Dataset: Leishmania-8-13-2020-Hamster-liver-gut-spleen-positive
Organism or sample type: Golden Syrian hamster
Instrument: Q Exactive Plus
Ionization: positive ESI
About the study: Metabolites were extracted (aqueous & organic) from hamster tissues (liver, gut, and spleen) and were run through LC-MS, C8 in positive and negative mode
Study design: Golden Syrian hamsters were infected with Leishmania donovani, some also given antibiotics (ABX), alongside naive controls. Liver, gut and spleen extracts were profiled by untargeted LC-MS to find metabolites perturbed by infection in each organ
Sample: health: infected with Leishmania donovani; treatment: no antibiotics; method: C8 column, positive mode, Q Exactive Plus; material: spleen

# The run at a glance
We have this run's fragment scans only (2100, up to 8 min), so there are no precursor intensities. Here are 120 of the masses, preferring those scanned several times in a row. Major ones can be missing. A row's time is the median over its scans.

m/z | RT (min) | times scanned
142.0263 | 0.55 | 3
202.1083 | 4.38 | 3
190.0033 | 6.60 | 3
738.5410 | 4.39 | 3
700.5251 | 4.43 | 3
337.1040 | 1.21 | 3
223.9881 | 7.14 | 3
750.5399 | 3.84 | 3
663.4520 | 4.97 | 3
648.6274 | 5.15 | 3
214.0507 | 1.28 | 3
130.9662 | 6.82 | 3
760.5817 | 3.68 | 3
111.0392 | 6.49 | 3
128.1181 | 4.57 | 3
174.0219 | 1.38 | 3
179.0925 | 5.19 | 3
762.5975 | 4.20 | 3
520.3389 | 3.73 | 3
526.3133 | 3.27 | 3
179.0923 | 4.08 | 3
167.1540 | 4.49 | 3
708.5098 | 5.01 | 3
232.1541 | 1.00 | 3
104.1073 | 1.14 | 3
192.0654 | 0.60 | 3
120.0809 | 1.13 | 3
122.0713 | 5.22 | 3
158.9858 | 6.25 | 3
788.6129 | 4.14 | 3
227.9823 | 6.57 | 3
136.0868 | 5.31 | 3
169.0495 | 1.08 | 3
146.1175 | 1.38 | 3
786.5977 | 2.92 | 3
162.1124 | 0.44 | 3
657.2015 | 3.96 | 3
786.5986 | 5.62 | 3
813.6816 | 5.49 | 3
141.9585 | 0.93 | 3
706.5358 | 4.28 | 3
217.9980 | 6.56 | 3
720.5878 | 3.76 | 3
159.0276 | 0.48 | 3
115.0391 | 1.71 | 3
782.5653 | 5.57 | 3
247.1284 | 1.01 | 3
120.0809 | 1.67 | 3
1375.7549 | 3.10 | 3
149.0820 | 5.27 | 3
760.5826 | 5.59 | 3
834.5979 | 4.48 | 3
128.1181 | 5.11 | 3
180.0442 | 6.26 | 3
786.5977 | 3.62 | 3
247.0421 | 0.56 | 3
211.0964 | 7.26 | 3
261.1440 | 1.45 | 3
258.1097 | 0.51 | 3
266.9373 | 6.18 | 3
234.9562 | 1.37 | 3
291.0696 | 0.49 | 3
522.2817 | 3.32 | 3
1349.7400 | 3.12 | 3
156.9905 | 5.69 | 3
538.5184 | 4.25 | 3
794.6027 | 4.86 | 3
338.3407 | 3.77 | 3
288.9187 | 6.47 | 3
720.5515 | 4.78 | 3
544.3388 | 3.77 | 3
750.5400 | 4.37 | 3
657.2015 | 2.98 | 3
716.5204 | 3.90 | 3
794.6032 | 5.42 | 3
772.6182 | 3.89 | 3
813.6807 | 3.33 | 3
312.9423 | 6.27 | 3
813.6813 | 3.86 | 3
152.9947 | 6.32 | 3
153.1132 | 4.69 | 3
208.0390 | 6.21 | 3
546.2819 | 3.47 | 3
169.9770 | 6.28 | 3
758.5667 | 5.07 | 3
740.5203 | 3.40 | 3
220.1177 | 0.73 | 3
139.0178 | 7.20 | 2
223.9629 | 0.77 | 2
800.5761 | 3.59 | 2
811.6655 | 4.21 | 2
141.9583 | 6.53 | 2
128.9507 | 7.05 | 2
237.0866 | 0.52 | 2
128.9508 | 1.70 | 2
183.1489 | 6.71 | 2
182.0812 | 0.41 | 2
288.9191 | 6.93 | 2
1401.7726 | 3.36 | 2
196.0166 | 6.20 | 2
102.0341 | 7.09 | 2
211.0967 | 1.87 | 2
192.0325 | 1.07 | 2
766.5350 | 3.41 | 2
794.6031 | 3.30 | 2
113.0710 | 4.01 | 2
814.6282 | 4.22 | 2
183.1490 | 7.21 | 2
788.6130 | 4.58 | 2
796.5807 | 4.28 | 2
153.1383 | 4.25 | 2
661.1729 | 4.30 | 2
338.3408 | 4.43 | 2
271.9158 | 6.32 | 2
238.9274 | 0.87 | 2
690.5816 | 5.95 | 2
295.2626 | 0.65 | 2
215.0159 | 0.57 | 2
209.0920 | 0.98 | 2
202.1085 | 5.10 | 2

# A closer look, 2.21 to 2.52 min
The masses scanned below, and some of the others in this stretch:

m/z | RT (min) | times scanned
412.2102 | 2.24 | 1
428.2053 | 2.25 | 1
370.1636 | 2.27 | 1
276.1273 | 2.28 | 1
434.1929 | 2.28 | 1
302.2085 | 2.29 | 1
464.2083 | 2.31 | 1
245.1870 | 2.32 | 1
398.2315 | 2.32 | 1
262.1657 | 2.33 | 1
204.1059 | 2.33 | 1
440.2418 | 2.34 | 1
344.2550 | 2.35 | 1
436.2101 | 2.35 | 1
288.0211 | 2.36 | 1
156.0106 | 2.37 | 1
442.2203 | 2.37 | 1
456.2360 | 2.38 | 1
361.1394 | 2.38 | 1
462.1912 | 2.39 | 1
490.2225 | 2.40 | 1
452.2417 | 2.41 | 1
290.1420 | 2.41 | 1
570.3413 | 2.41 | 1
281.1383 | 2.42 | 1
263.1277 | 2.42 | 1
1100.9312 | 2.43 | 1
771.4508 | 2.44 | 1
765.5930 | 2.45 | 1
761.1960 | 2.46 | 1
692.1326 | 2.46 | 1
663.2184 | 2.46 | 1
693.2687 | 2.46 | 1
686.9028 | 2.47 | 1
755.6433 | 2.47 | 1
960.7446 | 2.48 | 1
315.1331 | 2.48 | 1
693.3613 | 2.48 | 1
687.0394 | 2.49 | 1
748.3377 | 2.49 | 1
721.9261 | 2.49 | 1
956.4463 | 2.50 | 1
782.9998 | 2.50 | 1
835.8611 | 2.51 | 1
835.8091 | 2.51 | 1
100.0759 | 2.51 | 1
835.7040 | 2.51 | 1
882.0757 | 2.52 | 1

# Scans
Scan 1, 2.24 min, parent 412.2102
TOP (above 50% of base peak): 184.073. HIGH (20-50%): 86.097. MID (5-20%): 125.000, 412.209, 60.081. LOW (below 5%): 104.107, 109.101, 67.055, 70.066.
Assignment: Tentatively the lipid LPC 9:1;O (C17H34NO8P, [M+H]+).
Annotated peaks:
m/z 60.081 C3H10N+
m/z 86.097 C5H12N+
m/z 125.000 C2H6O4P+
m/z 184.073 C5H15NO4P+
m/z 412.209 C17H35NO8P+ precursor

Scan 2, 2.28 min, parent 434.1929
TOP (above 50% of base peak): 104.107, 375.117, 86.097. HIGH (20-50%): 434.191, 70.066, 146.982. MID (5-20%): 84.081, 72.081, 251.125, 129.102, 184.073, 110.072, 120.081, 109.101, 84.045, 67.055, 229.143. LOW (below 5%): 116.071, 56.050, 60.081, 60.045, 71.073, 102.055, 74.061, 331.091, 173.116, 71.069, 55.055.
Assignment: Comes out with scan 1, and together they fit one molecule, C17H34NO8P, as [M+H]+ there and [M+Na]+ here. Tentatively the lipid LPC 9:1;O (C17H34NO8P, [M+Na]+).
Annotated peaks:
m/z 56.050 C3H6N+
m/z 67.055 C5H7+
m/z 70.066 C4H8N+
m/z 72.081 C4H10N+
m/z 84.045 C4H6NO+
m/z 84.081 C5H10N+
m/z 86.097 C5H12N+
m/z 104.107 C5H14NO+
m/z 109.101 C8H13+
m/z 116.071 C5H10NO2+
m/z 120.081 C8H10N+
m/z 146.982 C2H5NaO4P+
m/z 229.143 C12H21O4+
m/z 251.125 C12H20NaO4+
m/z 375.117 C14H25NaO8P+ (loss of C3H9N)
m/z 434.191 C17H34NNaO8P+ precursor

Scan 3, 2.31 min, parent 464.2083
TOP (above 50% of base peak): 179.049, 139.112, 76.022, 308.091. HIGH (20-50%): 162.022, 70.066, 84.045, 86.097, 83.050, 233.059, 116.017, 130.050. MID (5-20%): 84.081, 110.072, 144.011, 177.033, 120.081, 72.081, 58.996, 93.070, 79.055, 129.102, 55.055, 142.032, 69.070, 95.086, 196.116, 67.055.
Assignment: [M+H]+ of C19H33N3O8S; probably 4-hydroxynonenal glutathione, CCCCCC(O)C(CC=O)SCC(NC(=O)CCC(N)C(=O)O)C(=O)NCC(=O)O or a near isomer. Class: Carboxylic acids and derivatives.
Annotated peaks:
m/z 55.055 C4H7+
m/z 58.996 C2H3S+
m/z 67.055 C5H7+
m/z 69.070 C5H9+
m/z 70.066 C4H8N+
m/z 72.081 C4H10N+
m/z 76.022 C2H6NS+
m/z 79.055 C6H7+
m/z 83.050 C5H7O+
m/z 84.045 C4H6NO+
m/z 84.081 C5H10N+
m/z 86.097 C5H12N+
m/z 93.070 C7H9+
m/z 95.086 C7H11+
m/z 110.072 C5H8N3+
m/z 116.017 C4H6NOS+
m/z 120.081 C8H10N+
m/z 129.102 C6H13N2O+
m/z 130.050 C5H8NO3+
m/z 139.112 C9H15O+
m/z 142.032 C6H8NOS+
m/z 144.011 C5H6NO2S+
m/z 162.022 C5H8NO3S+
m/z 179.049 C5H11N2O3S+
m/z 196.116 C11H18NS+
m/z 308.091 C10H18N3O6S+

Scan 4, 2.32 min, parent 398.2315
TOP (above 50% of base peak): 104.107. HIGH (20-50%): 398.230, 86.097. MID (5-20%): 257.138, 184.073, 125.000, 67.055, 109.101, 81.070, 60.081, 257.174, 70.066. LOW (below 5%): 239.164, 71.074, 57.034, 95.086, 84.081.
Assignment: Probably LPC 9:0, C17H36NO7P, as [M+H]+.
Annotated peaks:
m/z 60.081 C3H10N+
m/z 67.055 C5H7+
m/z 70.066 C4H8N+
m/z 81.070 C6H9+
m/z 86.097 C5H12N+
m/z 104.107 C5H14NO+
m/z 109.101 C8H13+
m/z 125.000 C2H6O4P+
m/z 184.073 C5H15NO4P+
m/z 257.174 C14H25O4+
m/z 398.230 C17H37NO7P+ precursor

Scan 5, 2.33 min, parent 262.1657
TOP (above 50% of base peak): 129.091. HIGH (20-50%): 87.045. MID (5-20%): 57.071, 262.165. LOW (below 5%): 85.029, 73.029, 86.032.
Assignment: Best ion formula, uncertain: C12H24NO5+. The call may need more than this one scan.
Annotated peaks:
m/z 57.071 C4H9+
m/z 87.045 C4H7O2+
m/z 129.091 C7H13O2+
m/z 262.165 C12H24NO5+ precursor

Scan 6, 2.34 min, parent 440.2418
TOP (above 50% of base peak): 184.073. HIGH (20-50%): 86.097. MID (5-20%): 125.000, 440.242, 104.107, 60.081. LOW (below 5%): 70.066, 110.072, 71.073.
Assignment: Tentatively the lipid PC 11:0 (C19H38NO8P, [M+H]+).
Annotated peaks:
m/z 60.081 C3H10N+
m/z 70.066 C4H8N+
m/z 86.097 C5H12N+
m/z 104.107 C5H14NO+
m/z 125.000 C2H6O4P+
m/z 184.073 C5H15NO4P+
m/z 440.242 C19H39NO8P+ precursor

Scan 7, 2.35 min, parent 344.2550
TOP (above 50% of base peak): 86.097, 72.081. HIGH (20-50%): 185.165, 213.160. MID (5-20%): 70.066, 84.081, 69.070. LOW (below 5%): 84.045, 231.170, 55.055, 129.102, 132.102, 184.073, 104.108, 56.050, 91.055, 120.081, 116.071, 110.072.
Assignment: Ion C17H34N3O4+, likely [M+H]+ of C17H33N3O4; structure open. Class: Polypeptides.
Candidates for C17H33N3O4 [M+H]+, with the chance of each:
Val-Ile-Ile, CCC(C)C(NC(=O)C(NC(=O)C(N)C(C)C)C(C)CC)C(=O)O 0.06
Val-Ile-Leu, CCC(C)C(NC(=O)C(N)C(C)C)C(=O)NC(CC(C)C)C(=O)O 0.04
Val-Leu-Ile, CCC(C)C(NC(=O)C(CC(C)C)NC(=O)C(N)C(C)C)C(=O)O 0.03
none of these 0.87
Annotated peaks:
m/z 55.055 C4H7+
m/z 69.070 C5H9+
m/z 70.066 C4H8N+
m/z 72.081 C4H10N+
m/z 84.045 C4H6NO+
m/z 84.081 C5H10N+
m/z 86.097 C5H12N+
m/z 185.165 C10H21N2O+
m/z 213.160 C11H21N2O2+

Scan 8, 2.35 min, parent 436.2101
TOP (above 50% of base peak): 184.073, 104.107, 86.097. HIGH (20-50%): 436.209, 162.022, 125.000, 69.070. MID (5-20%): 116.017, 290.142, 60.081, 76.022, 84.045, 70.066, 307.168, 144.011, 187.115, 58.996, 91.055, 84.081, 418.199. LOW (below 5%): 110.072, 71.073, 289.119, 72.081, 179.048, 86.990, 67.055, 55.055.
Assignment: By mass alone: 104.107 C5H14NO+, 91.055 C7H7+, 86.097 C5H12N+, 84.081 C5H10N+, 84.045 C4H6NO+, 70.066 C4H8N+, 69.070 C5H9+, 60.081 C3H10N+. Formula candidates: C18H34N3O7S+ 0.34. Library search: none.

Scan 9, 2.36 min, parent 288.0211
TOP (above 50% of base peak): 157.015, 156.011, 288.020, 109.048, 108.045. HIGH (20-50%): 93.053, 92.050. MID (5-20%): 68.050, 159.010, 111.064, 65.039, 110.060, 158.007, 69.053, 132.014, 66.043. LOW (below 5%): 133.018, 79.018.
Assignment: Best ion formula, uncertain: C10H11ClN3O3S+. A better scan would help confirm this.
Annotated peaks:
m/z 65.039 C5H5+
m/z 68.050 C4H6N+
m/z 92.050 C6H6N+
m/z 108.045 C6H6NO+
m/z 110.060 C6H8NO+
m/z 156.011 C6H6NO2S+
m/z 159.010 C4H5N3O2S+•
m/z 288.020 C10H11ClN3O3S+ precursor

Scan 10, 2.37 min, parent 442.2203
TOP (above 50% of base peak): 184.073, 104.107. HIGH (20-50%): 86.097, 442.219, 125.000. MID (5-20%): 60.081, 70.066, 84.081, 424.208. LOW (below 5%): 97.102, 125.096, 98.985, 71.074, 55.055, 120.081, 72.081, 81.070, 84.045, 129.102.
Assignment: Ion C18H37NO9P+, likely [M+H]+ of C18H36NO9P; structure open. Class: Glycerophospholipids.
Annotated peaks:
m/z 60.081 C3H10N+
m/z 70.066 C4H8N+
m/z 84.081 C5H10N+
m/z 86.097 C5H12N+
m/z 104.107 C5H14NO+
m/z 125.000 C2H6O4P+
m/z 184.073 C5H15NO4P+
m/z 442.219 C18H37NO9P+ precursor

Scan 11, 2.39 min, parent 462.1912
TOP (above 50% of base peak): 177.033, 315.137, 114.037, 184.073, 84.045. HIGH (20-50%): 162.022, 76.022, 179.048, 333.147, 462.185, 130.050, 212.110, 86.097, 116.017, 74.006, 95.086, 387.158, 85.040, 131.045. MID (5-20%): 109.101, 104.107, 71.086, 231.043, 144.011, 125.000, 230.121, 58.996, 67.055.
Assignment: By mass alone: 130.050 C5H8NO3+, 109.101 C8H13+, 104.107 C5H14NO+, 95.086 C7H11+, 86.097 C5H12N+, 85.040 C3H5N2O+, 84.045 C4H6NO+, 71.086 C5H11+, 67.055 C5H7+. Formula candidates: C19H32N3O8S+ 0.13. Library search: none.

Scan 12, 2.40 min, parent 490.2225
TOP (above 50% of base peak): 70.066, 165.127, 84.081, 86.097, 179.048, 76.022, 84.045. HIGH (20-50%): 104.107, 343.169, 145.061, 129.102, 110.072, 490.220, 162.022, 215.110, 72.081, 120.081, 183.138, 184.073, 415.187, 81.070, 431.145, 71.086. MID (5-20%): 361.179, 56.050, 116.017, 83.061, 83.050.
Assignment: Ion C21H36N3O8S+, likely [M+H]+ of C21H35N3O8S; structure open. Class: Carboxylic acids and derivatives. A better scan would help confirm this.
Annotated peaks:
m/z 56.050 C3H6N+
m/z 70.066 C4H8N+
m/z 71.086 C5H11+
m/z 72.081 C4H10N+
m/z 76.022 C2H6NS+
m/z 81.070 C6H9+
m/z 83.050 C5H7O+
m/z 83.061 C4H7N2+
m/z 84.045 C4H6NO+
m/z 84.081 C5H10N+
m/z 86.097 C5H12N+
m/z 104.107 C5H14NO+
m/z 110.072 C5H8N3+
m/z 116.017 C4H6NOS+
m/z 120.081 C8H10N+
m/z 129.102 C6H13N2O+
m/z 145.061 C5H9N2O3+
m/z 162.022 C5H8NO3S+
m/z 165.127 C11H17O+
m/z 183.138 C11H19O2+
m/z 343.169 C16H27N2O4S+
m/z 361.179 C16H29N2O5S+
m/z 490.220 C21H36N3O8S+ precursor

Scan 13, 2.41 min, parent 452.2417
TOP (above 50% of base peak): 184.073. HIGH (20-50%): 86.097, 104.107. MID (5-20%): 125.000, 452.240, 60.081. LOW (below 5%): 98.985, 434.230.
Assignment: Best ion formula, uncertain: C20H39NO8P+. Class: Glycerophospholipids.
Annotated peaks:
m/z 60.081 C3H10N+
m/z 86.097 C5H12N+
m/z 104.107 C5H14NO+
m/z 125.000 C2H6O4P+
m/z 184.073 C5H15NO4P+
m/z 452.240 C20H39NO8P+ precursor

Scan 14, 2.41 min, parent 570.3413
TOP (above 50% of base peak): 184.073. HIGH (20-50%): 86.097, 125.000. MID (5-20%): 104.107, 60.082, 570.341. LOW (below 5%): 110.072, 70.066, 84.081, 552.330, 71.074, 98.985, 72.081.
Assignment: Tentatively the lipid LPC 18:1;O3 (C26H52NO10P, [M+H]+).
Annotated peaks:
m/z 60.082 C3H10N+
m/z 86.097 C5H12N+
m/z 104.107 C5H14NO+
m/z 125.000 C2H6O4P+
m/z 184.073 C5H15NO4P+
m/z 570.341 C26H53NO10P+ precursor

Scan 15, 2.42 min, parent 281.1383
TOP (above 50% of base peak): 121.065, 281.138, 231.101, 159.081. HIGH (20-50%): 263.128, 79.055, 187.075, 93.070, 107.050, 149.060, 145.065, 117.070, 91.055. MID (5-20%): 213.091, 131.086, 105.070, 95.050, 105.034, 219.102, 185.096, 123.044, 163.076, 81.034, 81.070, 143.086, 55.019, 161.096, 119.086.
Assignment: Best ion formula, uncertain: C15H21O5+. A better scan would help confirm this.
Annotated peaks:
m/z 55.019 C3H3O+
m/z 79.055 C6H7+
m/z 81.034 C5H5O+
m/z 81.070 C6H9+
m/z 91.055 C7H7+
m/z 93.070 C7H9+
m/z 95.050 C6H7O+
m/z 105.034 C7H5O+
m/z 105.070 C8H9+
m/z 107.050 C7H7O+
m/z 117.070 C9H9+
m/z 119.086 C9H11+
m/z 121.065 C8H9O+
m/z 123.044 C7H7O2+
m/z 131.086 C10H11+
m/z 143.086 C11H11+
m/z 145.065 C10H9O+
m/z 149.060 C9H9O2+
m/z 159.081 C11H11O+
m/z 161.096 C11H13O+
m/z 163.076 C10H11O2+
m/z 185.096 C13H13O+
m/z 213.091 C14H13O2+
m/z 219.102 C13H15O3+ (loss of C2H6O2)
m/z 231.101 C14H15O3+
m/z 263.128 C15H19O4+ (loss of H2O)
m/z 281.138 C15H21O5+ precursor

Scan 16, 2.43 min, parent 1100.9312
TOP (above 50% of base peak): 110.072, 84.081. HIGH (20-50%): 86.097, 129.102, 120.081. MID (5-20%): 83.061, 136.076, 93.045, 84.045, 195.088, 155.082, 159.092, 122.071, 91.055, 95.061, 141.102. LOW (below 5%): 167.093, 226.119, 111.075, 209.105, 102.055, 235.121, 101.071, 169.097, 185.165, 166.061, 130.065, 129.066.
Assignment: By mass alone: 159.092 C10H11N2+, 136.076 C8H10NO+, 122.071 C6H8N3+, 120.081 C8H10N+, 110.072 C5H8N3+, 95.061 C5H7N2+, 93.045 C5H5N2+, 91.055 C7H7+, 86.097 C5H12N+, 84.081 C5H10N+, 84.045 C4H6NO+, 83.061 C4H7N2+. Formula: undetermined. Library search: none.

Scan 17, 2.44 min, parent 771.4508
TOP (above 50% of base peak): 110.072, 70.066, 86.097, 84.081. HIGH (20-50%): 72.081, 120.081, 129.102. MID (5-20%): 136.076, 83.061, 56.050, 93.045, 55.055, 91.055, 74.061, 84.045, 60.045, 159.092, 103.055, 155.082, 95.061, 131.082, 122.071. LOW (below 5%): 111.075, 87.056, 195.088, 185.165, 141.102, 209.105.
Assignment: By mass alone: 159.092 C10H11N2+, 131.082 C5H11N2O2+, 122.071 C6H8N3+, 120.081 C8H10N+, 110.072 C5H8N3+, 103.055 C8H7+, 95.061 C5H7N2+, 93.045 C5H5N2+, 91.055 C7H7+, 86.097 C5H12N+, 84.081 C5H10N+, 84.045 C4H6NO+, 83.061 C4H7N2+, 74.061 C3H8NO+, 72.081 C4H10N+, 70.066 C4H8N+, 60.045 C2H6NO+, 56.050 C3H6N+, 55.055 C4H7+. Formula: undetermined. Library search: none.

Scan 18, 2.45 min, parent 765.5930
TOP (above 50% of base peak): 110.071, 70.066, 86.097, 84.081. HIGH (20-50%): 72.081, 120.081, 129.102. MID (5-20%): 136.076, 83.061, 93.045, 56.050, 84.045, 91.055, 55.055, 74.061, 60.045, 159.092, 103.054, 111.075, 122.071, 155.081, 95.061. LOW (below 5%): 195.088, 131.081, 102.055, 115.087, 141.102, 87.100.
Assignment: By mass alone: 159.092 C10H11N2+, 122.071 C6H8N3+, 120.081 C8H10N+, 110.071 C5H8N3+, 103.054 C8H7+, 95.061 C5H7N2+, 93.045 C5H5N2+, 91.055 C7H7+, 86.097 C5H12N+, 84.081 C5H10N+, 84.045 C4H6NO+, 83.061 C4H7N2+, 74.061 C3H8NO+, 72.081 C4H10N+, 70.066 C4H8N+, 60.045 C2H6NO+, 56.050 C3H6N+, 55.055 C4H7+. Formula: undetermined. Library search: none.

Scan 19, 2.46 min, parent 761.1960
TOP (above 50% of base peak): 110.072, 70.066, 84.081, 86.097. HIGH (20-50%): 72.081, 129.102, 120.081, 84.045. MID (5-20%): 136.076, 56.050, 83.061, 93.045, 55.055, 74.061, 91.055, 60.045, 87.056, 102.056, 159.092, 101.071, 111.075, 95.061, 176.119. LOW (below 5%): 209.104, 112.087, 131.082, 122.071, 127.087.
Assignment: By mass alone: 159.092 C10H11N2+, 120.081 C8H10N+, 110.072 C5H8N3+, 102.056 C4H8NO2+, 101.071 C4H9N2O+, 95.061 C5H7N2+, 93.045 C5H5N2+, 91.055 C7H7+, 87.056 C3H7N2O+, 86.097 C5H12N+, 84.081 C5H10N+, 84.045 C4H6NO+, 83.061 C4H7N2+, 74.061 C3H8NO+, 72.081 C4H10N+, 70.066 C4H8N+, 60.045 C2H6NO+, 56.050 C3H6N+, 55.055 C4H7+. Formula: undetermined. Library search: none.

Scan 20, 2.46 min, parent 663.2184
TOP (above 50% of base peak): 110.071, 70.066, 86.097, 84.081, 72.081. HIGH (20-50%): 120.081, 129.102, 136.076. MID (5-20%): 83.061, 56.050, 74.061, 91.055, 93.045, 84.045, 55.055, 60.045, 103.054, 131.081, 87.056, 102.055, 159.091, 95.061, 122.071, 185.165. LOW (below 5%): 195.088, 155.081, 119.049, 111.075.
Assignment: By mass alone: 159.091 C10H11N2+, 131.081 C5H11N2O2+, 122.071 C6H8N3+, 120.081 C8H10N+, 110.071 C5H8N3+, 103.054 C8H7+, 102.055 C4H8NO2+, 95.061 C5H7N2+, 93.045 C5H5N2+, 91.055 C7H7+, 87.056 C3H7N2O+, 86.097 C5H12N+, 84.081 C5H10N+, 84.045 C4H6NO+, 83.061 C4H7N2+, 74.061 C3H8NO+, 72.081 C4H10N+, 70.066 C4H8N+, 60.045 C2H6NO+, 56.050 C3H6N+, 55.055 C4H7+. Formula candidates: C22H39N4O19+ 0.44. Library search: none.

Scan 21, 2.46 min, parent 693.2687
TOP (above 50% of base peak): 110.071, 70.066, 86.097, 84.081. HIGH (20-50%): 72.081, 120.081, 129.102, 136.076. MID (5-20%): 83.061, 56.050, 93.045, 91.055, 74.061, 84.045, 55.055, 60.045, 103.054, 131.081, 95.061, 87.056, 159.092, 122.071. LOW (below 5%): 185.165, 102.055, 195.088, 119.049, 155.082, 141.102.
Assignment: By mass alone: 159.092 C10H11N2+, 131.081 C5H11N2O2+, 122.071 C6H8N3+, 120.081 C8H10N+, 110.071 C5H8N3+, 103.054 C8H7+, 95.061 C5H7N2+, 93.045 C5H5N2+, 91.055 C7H7+, 87.056 C3H7N2O+, 86.097 C5H12N+, 84.081 C5H10N+, 84.045 C4H6NO+, 83.061 C4H7N2+, 74.061 C3H8NO+, 72.081 C4H10N+, 70.066 C4H8N+, 60.045 C2H6NO+, 56.050 C3H6N+, 55.055 C4H7+. Formula: undetermined. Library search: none.

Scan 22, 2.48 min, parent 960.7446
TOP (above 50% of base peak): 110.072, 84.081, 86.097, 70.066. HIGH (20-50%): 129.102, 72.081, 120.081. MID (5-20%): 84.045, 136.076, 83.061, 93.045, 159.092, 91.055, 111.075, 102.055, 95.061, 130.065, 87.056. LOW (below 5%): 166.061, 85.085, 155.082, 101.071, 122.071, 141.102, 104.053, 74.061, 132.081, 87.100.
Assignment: By mass alone: 159.092 C10H11N2+, 130.065 C9H8N+, 120.081 C8H10N+, 110.072 C5H8N3+, 102.055 C4H8NO2+, 95.061 C5H7N2+, 93.045 C5H5N2+, 91.055 C7H7+, 87.056 C3H7N2O+, 86.097 C5H12N+, 84.081 C5H10N+, 84.045 C4H6NO+, 83.061 C4H7N2+, 72.081 C4H10N+, 70.066 C4H8N+. Formula: undetermined. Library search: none.

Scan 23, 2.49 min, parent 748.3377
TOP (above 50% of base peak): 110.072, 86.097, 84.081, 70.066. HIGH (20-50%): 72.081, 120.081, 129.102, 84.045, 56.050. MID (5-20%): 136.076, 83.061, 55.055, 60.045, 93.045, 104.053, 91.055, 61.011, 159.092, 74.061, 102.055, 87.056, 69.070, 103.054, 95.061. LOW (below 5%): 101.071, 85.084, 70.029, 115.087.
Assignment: By mass alone: 159.092 C10H11N2+, 120.081 C8H10N+, 110.072 C5H8N3+, 103.054 C8H7+, 102.055 C4H8NO2+, 95.061 C5H7N2+, 93.045 C5H5N2+, 91.055 C7H7+, 87.056 C3H7N2O+, 86.097 C5H12N+, 84.081 C5H10N+, 84.045 C4H6NO+, 83.061 C4H7N2+, 74.061 C3H8NO+, 72.081 C4H10N+, 70.066 C4H8N+, 69.070 C5H9+, 60.045 C2H6NO+, 56.050 C3H6N+, 55.055 C4H7+. Formula: undetermined. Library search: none.

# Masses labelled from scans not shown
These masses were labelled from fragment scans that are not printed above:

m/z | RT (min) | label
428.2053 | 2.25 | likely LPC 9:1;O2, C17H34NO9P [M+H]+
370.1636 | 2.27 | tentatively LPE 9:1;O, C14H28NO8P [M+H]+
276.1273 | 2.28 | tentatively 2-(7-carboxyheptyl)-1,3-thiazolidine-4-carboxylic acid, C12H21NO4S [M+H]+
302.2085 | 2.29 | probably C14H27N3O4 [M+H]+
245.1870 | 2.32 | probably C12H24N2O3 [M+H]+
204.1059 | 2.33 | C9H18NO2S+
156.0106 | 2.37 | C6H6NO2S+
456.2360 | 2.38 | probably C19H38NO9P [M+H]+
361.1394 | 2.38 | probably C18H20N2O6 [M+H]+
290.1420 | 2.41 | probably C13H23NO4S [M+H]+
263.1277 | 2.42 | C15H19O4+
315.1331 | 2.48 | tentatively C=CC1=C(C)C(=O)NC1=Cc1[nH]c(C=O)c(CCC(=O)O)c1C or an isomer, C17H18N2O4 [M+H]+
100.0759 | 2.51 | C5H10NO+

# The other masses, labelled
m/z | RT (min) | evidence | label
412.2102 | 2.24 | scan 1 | tentatively LPC 9:1;O, C17H34NO8P [M+H]+
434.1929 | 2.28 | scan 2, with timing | probably [M+Na]+ of the molecule that gives 412.2102 (tentatively LPC 9:1;O)
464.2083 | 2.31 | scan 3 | likely 4-hydroxynonenal glutathione or an isomer, C19H33N3O8S [M+H]+
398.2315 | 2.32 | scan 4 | likely LPC 9:0, C17H36NO7P [M+H]+, often an added standard
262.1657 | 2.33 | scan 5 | tentatively C12H24NO5+
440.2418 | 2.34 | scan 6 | tentatively PC 11:0, C19H38NO8P [M+H]+
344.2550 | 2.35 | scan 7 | probably C17H33N3O4 [M+H]+
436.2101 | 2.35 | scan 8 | not assigned
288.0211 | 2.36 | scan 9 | tentatively C10H11ClN3O3S+
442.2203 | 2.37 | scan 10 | probably C18H36NO9P [M+H]+
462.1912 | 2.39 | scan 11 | not assigned
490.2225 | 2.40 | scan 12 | probably C21H35N3O8S [M+H]+
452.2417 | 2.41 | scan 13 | tentatively C20H39NO8P+
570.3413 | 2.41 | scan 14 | tentatively LPC 18:1;O3, C26H52NO10P [M+H]+
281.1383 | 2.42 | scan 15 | tentatively C15H21O5+
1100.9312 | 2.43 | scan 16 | not assigned
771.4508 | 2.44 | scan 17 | not assigned
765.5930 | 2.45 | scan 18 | not assigned
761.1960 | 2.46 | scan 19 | not assigned
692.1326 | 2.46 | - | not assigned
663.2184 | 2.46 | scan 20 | not assigned
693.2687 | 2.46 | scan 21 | not assigned
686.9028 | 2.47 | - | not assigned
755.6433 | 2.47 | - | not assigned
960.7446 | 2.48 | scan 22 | not assigned
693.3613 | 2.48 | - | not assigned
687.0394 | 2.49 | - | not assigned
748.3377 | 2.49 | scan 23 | not assigned
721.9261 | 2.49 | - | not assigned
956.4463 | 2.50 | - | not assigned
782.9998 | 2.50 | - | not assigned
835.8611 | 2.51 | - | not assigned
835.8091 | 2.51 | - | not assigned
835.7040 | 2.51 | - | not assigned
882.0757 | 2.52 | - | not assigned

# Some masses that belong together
- At 2.24 min, 2 masses probably come from one molecule, tentatively LPC 9:1;O (C17H34NO8P): 412.2102 [M+H]+ and 434.1929 [M+Na]+.